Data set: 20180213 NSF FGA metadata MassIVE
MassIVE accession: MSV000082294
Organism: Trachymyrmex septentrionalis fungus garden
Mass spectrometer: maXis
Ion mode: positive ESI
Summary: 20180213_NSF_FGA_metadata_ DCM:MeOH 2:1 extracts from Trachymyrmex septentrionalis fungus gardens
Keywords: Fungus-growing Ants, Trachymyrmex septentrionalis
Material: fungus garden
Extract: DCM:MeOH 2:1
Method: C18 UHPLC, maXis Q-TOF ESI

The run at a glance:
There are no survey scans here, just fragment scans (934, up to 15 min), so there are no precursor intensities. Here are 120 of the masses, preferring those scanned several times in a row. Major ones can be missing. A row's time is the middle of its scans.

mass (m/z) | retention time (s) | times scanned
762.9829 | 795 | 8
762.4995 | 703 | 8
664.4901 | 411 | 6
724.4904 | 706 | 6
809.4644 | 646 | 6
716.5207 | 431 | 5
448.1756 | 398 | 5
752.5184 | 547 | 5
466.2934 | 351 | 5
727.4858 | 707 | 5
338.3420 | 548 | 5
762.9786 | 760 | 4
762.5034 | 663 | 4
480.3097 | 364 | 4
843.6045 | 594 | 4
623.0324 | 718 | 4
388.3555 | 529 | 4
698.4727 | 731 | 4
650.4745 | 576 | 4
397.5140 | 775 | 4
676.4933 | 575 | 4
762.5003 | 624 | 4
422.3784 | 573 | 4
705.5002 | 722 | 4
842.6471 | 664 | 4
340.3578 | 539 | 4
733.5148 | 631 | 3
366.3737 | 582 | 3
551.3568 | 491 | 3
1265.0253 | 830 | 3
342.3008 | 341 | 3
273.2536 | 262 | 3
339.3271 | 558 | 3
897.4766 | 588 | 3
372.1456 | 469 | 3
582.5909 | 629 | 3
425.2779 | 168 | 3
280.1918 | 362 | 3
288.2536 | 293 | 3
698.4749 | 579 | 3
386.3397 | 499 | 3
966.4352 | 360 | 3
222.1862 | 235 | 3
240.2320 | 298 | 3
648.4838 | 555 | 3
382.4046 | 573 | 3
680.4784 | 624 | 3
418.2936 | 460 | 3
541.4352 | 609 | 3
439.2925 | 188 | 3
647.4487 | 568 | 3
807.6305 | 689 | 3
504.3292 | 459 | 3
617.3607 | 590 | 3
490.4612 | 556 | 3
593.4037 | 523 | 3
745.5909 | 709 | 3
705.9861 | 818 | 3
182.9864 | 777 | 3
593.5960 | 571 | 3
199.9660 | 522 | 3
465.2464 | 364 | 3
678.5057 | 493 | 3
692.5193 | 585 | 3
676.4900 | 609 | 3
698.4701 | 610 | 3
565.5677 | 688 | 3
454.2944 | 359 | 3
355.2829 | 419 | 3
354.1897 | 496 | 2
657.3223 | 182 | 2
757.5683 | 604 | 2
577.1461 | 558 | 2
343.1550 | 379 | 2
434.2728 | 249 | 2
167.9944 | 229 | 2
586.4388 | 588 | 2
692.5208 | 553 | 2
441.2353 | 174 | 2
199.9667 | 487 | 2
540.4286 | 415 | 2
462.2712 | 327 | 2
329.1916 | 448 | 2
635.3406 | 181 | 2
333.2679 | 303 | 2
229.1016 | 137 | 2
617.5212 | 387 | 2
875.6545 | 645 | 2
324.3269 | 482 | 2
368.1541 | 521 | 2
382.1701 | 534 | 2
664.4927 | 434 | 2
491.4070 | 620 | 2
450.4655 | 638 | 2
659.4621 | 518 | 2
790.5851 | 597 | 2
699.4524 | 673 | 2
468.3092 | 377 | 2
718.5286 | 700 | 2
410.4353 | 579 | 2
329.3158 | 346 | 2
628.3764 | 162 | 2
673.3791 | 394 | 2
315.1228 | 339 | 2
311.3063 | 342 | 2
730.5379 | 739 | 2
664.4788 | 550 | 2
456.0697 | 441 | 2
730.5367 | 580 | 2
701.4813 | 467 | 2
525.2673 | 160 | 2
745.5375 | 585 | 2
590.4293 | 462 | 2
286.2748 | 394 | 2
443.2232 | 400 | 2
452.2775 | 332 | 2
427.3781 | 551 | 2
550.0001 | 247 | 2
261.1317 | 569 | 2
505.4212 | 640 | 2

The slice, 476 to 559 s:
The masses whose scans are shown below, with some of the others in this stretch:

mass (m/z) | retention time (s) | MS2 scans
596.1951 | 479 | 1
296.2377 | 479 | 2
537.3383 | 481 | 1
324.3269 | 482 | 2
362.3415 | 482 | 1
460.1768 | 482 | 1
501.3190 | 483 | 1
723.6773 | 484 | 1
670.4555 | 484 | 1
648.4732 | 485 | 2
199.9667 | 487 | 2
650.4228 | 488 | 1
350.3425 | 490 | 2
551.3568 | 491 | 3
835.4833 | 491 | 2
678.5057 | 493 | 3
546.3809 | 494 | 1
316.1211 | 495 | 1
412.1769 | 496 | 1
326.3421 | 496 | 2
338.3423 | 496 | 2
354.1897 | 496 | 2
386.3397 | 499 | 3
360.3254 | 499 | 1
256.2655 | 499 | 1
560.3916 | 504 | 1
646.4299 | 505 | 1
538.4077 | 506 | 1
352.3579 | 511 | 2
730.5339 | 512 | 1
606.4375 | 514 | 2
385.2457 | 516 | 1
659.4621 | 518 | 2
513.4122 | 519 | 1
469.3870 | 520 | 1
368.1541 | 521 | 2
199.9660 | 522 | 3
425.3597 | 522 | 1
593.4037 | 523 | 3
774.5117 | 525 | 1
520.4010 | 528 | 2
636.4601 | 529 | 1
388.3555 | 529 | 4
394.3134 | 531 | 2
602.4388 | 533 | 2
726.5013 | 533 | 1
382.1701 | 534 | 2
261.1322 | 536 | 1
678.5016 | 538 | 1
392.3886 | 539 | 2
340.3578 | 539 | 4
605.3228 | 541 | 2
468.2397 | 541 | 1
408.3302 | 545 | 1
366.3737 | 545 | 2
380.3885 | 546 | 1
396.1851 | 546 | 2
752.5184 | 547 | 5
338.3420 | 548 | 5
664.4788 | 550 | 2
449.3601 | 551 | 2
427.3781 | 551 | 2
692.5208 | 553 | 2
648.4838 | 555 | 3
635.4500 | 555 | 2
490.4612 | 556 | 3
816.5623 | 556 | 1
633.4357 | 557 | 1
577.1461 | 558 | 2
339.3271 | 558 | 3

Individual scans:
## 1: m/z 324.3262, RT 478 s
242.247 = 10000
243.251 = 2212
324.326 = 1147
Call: Likely formula C21H41NO ([M+H]+, ion C21H42NO+).
Structure candidates for C21H41NO [M+H]+, most likely first:
CCCCCCCCCCCCCCC(=O)NC1CCCCC1 (in silico) (0.10)
other (0.90)
Fragment ions:
242.247 = C15H32NO+ loss of C6H10
324.326 = C21H42NO+ (precursor)

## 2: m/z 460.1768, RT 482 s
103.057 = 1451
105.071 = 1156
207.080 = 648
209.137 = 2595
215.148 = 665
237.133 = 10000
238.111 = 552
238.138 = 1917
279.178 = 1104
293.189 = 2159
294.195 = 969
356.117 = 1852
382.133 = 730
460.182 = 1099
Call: Low-mass fragments fit 105.071 C8H9+. Candidate ion formulas, none certain: C24H30NO6S+ 0.20.

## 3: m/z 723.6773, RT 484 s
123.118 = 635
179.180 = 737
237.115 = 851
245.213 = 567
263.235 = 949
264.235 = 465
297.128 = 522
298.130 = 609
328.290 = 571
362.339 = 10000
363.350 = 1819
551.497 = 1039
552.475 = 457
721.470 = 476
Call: Best ion formula, uncertain: C48H87N2O2+. This ion alone may not settle the call.
Fragment ions:
179.180 = C13H23+
263.235 = C18H31O+
362.339 = C24H44NO+
552.475 = C37H62NO2+ loss of C11H25N

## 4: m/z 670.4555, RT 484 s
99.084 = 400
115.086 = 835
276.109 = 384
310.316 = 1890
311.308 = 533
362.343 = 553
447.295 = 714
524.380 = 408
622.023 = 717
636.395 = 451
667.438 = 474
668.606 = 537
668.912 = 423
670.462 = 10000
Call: Low-mass fragments fit 115.086 C5H11N2O+.

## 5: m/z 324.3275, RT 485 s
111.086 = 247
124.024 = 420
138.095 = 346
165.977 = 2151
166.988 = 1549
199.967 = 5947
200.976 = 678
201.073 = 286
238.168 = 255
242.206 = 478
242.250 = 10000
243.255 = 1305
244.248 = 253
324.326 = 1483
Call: Best ion formula, uncertain: C21H42NO+.

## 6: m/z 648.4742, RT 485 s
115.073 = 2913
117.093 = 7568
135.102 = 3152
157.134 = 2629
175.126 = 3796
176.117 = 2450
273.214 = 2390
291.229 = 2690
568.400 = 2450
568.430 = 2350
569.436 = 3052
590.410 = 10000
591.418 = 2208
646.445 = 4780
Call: Low-mass fragments fit 157.134 C8H17N2O+.

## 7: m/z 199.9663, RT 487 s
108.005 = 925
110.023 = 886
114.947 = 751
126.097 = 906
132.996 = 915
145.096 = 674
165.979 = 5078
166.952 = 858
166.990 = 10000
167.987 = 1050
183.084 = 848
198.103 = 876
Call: Best ion formula, uncertain: C7H6NS3+. The call may need more than this one scan. Much of the strong signal is not assigned to this ion.

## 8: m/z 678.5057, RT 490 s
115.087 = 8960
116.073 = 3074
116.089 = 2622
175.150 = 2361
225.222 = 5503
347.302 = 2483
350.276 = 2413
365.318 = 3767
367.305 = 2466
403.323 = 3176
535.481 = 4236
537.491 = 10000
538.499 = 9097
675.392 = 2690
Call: phosphatidylethanolamine; PE 31:0; C36H72NO8P; [M+H]+. Sum composition; the individual chains are not resolved.
Fragment ions:
225.222 = C15H29O+
535.481 = C31H68O4P+ loss of C5H5NO4

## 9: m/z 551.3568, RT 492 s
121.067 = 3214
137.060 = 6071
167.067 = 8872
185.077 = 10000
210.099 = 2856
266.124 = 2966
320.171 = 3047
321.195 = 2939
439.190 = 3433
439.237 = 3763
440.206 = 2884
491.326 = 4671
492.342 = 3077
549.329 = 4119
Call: Best ion formula, uncertain: C29H52NaO8+. A better scan would help confirm this.

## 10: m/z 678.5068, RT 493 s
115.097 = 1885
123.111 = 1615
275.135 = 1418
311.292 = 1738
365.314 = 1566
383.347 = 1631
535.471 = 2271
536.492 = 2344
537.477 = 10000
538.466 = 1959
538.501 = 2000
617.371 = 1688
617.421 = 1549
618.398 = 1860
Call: Tentatively the lipid PE 31:0 (C36H72NO8P, [M+H]+). A better scan would help confirm this.
Fragment ions:
311.292 = C20H39O2+
365.314 = C20H46O3P+
535.471 = C34H63O4+

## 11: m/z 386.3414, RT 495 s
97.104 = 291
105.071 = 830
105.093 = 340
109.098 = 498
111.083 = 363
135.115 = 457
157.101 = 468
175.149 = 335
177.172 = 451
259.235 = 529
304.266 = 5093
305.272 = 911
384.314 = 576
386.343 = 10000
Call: Best ion formula, uncertain: C26H44NO+. A better scan would help confirm this.

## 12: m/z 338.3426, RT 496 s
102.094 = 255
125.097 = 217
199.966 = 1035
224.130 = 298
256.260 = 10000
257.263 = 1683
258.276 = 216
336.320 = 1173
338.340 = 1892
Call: Composition C22H44NO+; not identified further. A better scan would help confirm this. Much of the strong signal is not assigned to this ion.

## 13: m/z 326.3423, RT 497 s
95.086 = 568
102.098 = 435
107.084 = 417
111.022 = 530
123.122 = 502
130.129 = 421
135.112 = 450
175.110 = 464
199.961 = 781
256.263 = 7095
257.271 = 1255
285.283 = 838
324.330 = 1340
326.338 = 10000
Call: Likely formula C21H43NO ([M+H]+, ion C21H44NO+).
Fragment ions:
95.086 = C7H11+
107.084 = C8H11+
256.263 = C16H34NO+ loss of C5H10
326.338 = C21H44NO+ (precursor)

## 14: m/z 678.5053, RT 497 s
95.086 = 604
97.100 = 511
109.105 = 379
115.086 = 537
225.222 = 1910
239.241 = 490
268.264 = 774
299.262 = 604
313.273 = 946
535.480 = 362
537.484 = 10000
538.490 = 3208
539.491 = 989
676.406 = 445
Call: Fragments are those of a phosphatidylethanolamine. Mass fits PE 31:0, C36H72NO8P, as [M+H]+. Only the total of carbons and double bonds is known.
Fragment ions:
95.086 = C7H11+
97.100 = C7H13+
225.222 = C15H29O+
268.264 = C17H34NO+
313.273 = C19H37O3+
537.484 = C34H65O4+ loss of C2H8NO4P

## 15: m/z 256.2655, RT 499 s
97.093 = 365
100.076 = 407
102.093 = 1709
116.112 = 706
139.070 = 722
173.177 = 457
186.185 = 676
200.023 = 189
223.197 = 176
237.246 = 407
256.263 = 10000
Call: Best ion formula, uncertain: C16H34NO+. A better scan would help confirm this.

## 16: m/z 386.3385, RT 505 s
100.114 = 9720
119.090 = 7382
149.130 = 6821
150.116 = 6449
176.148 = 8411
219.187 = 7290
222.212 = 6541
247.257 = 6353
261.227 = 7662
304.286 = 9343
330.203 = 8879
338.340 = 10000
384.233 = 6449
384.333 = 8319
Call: Best ion formula, uncertain: C26H44NO+. A better scan would help confirm this.

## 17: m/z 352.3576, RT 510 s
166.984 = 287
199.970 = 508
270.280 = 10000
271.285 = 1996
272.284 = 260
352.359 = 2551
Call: Likely formula C23H45NO ([M+H]+, ion C23H46NO+).
Structure candidates for C23H45NO [M+H]+, most likely first:
N-cyclohexylheptadecanamide, CCCCCCCCCCCCCCCCC(=O)NC1CCCCC1 (0.25)
CCCCCCCCCCCCCCCC(=O)N(C)C1CCCCC1 (in silico) (0.04)
other (0.71)
Fragment ions:
270.280 = C17H36NO+ loss of C6H10
352.359 = C23H46NO+ (precursor)

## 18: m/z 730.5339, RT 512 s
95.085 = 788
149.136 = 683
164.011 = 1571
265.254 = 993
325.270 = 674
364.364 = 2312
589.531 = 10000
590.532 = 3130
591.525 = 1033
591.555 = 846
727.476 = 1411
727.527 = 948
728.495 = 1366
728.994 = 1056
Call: Best ion formula, uncertain: C40H77NO8P+.
Fragment ions:
95.085 = C7H11+
164.011 = C4H7NO4P+
265.254 = C18H33O+
325.270 = C20H37O3+
589.531 = C35H74O4P+ loss of C5H3NO4

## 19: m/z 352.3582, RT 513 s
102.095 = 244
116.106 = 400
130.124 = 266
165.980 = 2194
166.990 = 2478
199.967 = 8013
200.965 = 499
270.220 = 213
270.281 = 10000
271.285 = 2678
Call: Best ion formula, uncertain: C23H46NO+.

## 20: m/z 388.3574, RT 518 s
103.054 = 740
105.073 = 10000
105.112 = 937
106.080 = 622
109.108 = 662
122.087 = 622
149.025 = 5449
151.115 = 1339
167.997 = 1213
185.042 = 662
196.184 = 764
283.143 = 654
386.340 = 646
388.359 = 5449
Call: Best ion formula, uncertain: C26H46NO+. Much of the strong signal is not assigned to this ion.

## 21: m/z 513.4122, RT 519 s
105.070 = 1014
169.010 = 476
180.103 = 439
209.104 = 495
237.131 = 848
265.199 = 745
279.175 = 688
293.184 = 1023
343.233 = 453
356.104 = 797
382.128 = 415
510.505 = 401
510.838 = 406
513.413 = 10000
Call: Low-mass fragments fit 105.070 C8H9+.

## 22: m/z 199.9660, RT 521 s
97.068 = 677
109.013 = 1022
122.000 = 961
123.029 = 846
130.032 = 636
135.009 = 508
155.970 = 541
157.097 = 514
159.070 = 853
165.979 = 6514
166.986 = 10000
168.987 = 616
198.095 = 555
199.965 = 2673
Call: Best ion formula, uncertain: C7H6NS3+. A better scan would help confirm this.
Fragment ions:
165.979 = C7H4NS2+ loss of H2S
199.965 = C7H6NS3+ (precursor)

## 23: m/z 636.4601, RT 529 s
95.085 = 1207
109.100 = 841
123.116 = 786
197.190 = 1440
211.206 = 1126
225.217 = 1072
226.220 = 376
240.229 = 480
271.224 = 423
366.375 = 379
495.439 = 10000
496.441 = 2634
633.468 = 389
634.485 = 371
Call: phosphatidylethanolamine; PE 28:0; C33H66NO8P; [M+H]+.
Fragment ions:
95.085 = C7H11+
109.100 = C8H13+
123.116 = C9H15+
197.190 = C13H25O+
211.206 = C14H27O+
495.439 = C31H59O4+ loss of C2H8NO4P

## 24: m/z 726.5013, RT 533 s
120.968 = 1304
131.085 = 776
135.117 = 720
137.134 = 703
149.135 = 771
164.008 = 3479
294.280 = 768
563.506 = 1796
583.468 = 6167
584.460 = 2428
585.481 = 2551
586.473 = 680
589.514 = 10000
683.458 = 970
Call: Best ion formula, uncertain: C40H73NO8P+.
Fragment ions:
120.968 = C2H2O4P+
131.085 = C10H11+
135.117 = C10H15+
294.280 = C19H36NO+
683.458 = C38H68O8P+ loss of C2H5N

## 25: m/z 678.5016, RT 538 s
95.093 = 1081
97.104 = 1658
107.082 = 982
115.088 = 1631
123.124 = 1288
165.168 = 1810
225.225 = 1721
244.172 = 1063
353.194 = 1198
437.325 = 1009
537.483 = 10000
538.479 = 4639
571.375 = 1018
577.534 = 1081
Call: phosphatidylethanolamine; PE 31:0; C36H72NO8P; [M+H]+. Only the total of carbons and double bonds is known.
Fragment ions:
537.483 = C34H65O4+ loss of C2H8NO4P
538.479 = C33H64NO4+ loss of C3H9O4P

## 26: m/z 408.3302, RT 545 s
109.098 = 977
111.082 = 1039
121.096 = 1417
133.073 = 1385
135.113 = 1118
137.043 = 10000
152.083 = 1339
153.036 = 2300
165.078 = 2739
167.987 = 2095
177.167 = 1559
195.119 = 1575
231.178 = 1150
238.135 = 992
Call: Low-mass fragments fit 121.096 C4H13N2O2+.

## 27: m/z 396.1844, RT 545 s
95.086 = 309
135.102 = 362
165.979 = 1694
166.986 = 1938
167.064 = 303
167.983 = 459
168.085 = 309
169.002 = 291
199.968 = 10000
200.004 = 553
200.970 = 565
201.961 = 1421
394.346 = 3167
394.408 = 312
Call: Best ion formula, uncertain: C21H34NS3+. A better scan would help confirm this. Much of the strong signal is not assigned to this ion.

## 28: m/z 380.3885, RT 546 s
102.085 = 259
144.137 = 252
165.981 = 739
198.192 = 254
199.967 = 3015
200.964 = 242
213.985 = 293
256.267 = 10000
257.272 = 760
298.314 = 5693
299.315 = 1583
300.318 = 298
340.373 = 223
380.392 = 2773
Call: Best ion formula, uncertain: C25H50NO+. A better scan would help confirm this. Much of the strong signal is not assigned to this ion.

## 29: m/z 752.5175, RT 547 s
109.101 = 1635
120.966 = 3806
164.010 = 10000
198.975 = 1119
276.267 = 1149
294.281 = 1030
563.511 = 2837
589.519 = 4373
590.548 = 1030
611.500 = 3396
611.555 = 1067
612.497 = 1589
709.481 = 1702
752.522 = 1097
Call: Best ion formula, uncertain: C40H76NNaO8P+.
Fragment ions:
109.101 = C8H13+
709.481 = C38H71NaO8P+ loss of C2H5N
752.522 = C40H76NNaO8P+ (precursor)

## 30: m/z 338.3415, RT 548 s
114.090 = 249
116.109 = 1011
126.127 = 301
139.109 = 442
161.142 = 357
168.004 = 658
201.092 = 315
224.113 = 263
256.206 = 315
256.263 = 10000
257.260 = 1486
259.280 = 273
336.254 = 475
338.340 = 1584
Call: Likely formula C22H43NO ([M+H]+, ion C22H44NO+). A better scan would help confirm this.
Structure candidates for C22H43NO [M+H]+, most likely first:
N-cyclohexylhexadecanamide, CCCCCCCCCCCCCCCC(=O)NC1CCCCC1 (0.31)
other (0.69)
Fragment ions:
256.263 = C16H34NO+ loss of C6H10
338.340 = C22H44NO+ (precursor)

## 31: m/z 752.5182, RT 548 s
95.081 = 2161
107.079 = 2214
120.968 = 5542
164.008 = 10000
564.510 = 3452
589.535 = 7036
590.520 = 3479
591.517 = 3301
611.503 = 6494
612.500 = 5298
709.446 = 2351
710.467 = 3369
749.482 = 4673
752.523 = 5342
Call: Best ion formula, uncertain: C40H76NNaO8P+.
Fragment ions:
120.968 = C2H2O4P+
164.008 = C2H8NNaO4P+
710.467 = C37H70NNaO8P+ loss of C3H6
752.523 = C40H76NNaO8P+ (precursor)

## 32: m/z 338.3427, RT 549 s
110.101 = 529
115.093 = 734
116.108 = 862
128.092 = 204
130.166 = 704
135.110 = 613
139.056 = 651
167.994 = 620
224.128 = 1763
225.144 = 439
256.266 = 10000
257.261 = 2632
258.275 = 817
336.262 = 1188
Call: Composition C22H44NO+; not identified further. A better scan would help confirm this.

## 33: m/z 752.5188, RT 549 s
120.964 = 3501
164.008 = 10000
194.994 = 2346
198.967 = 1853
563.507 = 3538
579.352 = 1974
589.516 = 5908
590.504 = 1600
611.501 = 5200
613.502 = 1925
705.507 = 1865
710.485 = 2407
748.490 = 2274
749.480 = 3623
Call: Likely formula C40H76NO8P ([M+Na]+, ion C40H76NNaO8P+).
Fragment ions:
164.008 = C2H8NNaO4P+

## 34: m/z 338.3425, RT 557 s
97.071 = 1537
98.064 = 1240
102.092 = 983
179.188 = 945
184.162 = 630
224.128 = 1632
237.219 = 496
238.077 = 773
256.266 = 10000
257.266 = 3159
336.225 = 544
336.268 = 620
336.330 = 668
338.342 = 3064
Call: Composition C22H44NO+; not identified further. A better scan would help confirm this.

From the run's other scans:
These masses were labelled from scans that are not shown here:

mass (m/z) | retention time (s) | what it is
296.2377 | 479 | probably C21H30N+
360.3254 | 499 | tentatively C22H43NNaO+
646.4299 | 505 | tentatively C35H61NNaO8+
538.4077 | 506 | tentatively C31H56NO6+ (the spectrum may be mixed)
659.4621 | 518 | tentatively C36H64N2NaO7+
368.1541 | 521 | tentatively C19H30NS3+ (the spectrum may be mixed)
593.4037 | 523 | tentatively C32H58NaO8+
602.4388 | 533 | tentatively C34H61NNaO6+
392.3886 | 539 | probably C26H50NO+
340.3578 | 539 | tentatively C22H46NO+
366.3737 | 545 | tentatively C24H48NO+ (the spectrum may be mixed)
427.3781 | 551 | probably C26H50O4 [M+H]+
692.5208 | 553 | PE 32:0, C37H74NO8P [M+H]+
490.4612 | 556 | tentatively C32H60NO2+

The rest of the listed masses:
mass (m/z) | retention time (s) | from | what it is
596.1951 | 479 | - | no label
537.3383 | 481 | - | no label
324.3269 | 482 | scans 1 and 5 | probably C21H41NO [M+H]+
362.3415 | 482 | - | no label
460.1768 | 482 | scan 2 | no label
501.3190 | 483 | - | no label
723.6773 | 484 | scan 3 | tentatively C48H87N2O2+
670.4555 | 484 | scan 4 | no label
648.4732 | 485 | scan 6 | no label
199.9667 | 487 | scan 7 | tentatively C7H6NS3+ (the spectrum may be mixed)
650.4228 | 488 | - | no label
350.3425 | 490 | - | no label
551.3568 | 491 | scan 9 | tentatively C29H52NaO8+
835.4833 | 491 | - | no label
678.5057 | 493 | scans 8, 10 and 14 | PE 31:0, C36H72NO8P [M+H]+
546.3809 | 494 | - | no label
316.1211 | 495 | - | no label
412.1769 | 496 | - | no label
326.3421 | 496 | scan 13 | probably C21H43NO [M+H]+
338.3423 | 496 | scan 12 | probably C22H44NO+ (the spectrum may be mixed)
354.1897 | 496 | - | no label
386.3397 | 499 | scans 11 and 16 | tentatively C26H44NO+
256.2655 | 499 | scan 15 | tentatively C16H34NO+
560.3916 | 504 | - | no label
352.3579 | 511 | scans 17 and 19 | probably C23H45NO [M+H]+
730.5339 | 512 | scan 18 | tentatively C40H77NO8P+
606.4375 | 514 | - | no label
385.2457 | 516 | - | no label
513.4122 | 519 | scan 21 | no label
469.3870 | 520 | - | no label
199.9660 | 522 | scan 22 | tentatively C7H6NS3+
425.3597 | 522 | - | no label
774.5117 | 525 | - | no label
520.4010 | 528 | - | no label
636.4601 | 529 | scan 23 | PE 28:0, C33H66NO8P [M+H]+
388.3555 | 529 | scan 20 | tentatively C26H46NO+ (the spectrum may be mixed)
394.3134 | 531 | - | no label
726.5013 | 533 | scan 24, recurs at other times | tentatively C40H73NO8P+ (perhaps background, or a peak's tail)
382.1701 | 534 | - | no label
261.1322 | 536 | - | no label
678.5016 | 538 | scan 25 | PE 31:0, C36H72NO8P [M+H]+
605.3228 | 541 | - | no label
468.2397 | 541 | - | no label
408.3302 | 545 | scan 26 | no label
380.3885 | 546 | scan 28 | tentatively C25H50NO+ (the spectrum may be mixed)
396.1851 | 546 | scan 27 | tentatively C21H34NS3+ (the spectrum may be mixed)
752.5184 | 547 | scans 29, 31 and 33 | probably C40H76NO8P [M+Na]+
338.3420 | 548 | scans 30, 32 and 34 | probably C22H43NO [M+H]+
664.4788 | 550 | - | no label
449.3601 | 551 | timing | probably [M+Na]+ of the molecule that gives 427.3781 (C26H50O4)
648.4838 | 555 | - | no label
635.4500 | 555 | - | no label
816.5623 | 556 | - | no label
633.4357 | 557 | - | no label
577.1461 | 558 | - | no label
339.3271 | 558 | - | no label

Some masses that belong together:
- At 551 s, 2 masses probably come from one molecule, C26H50O4: 427.3781 [M+H]+ and 449.3601 [M+Na]+.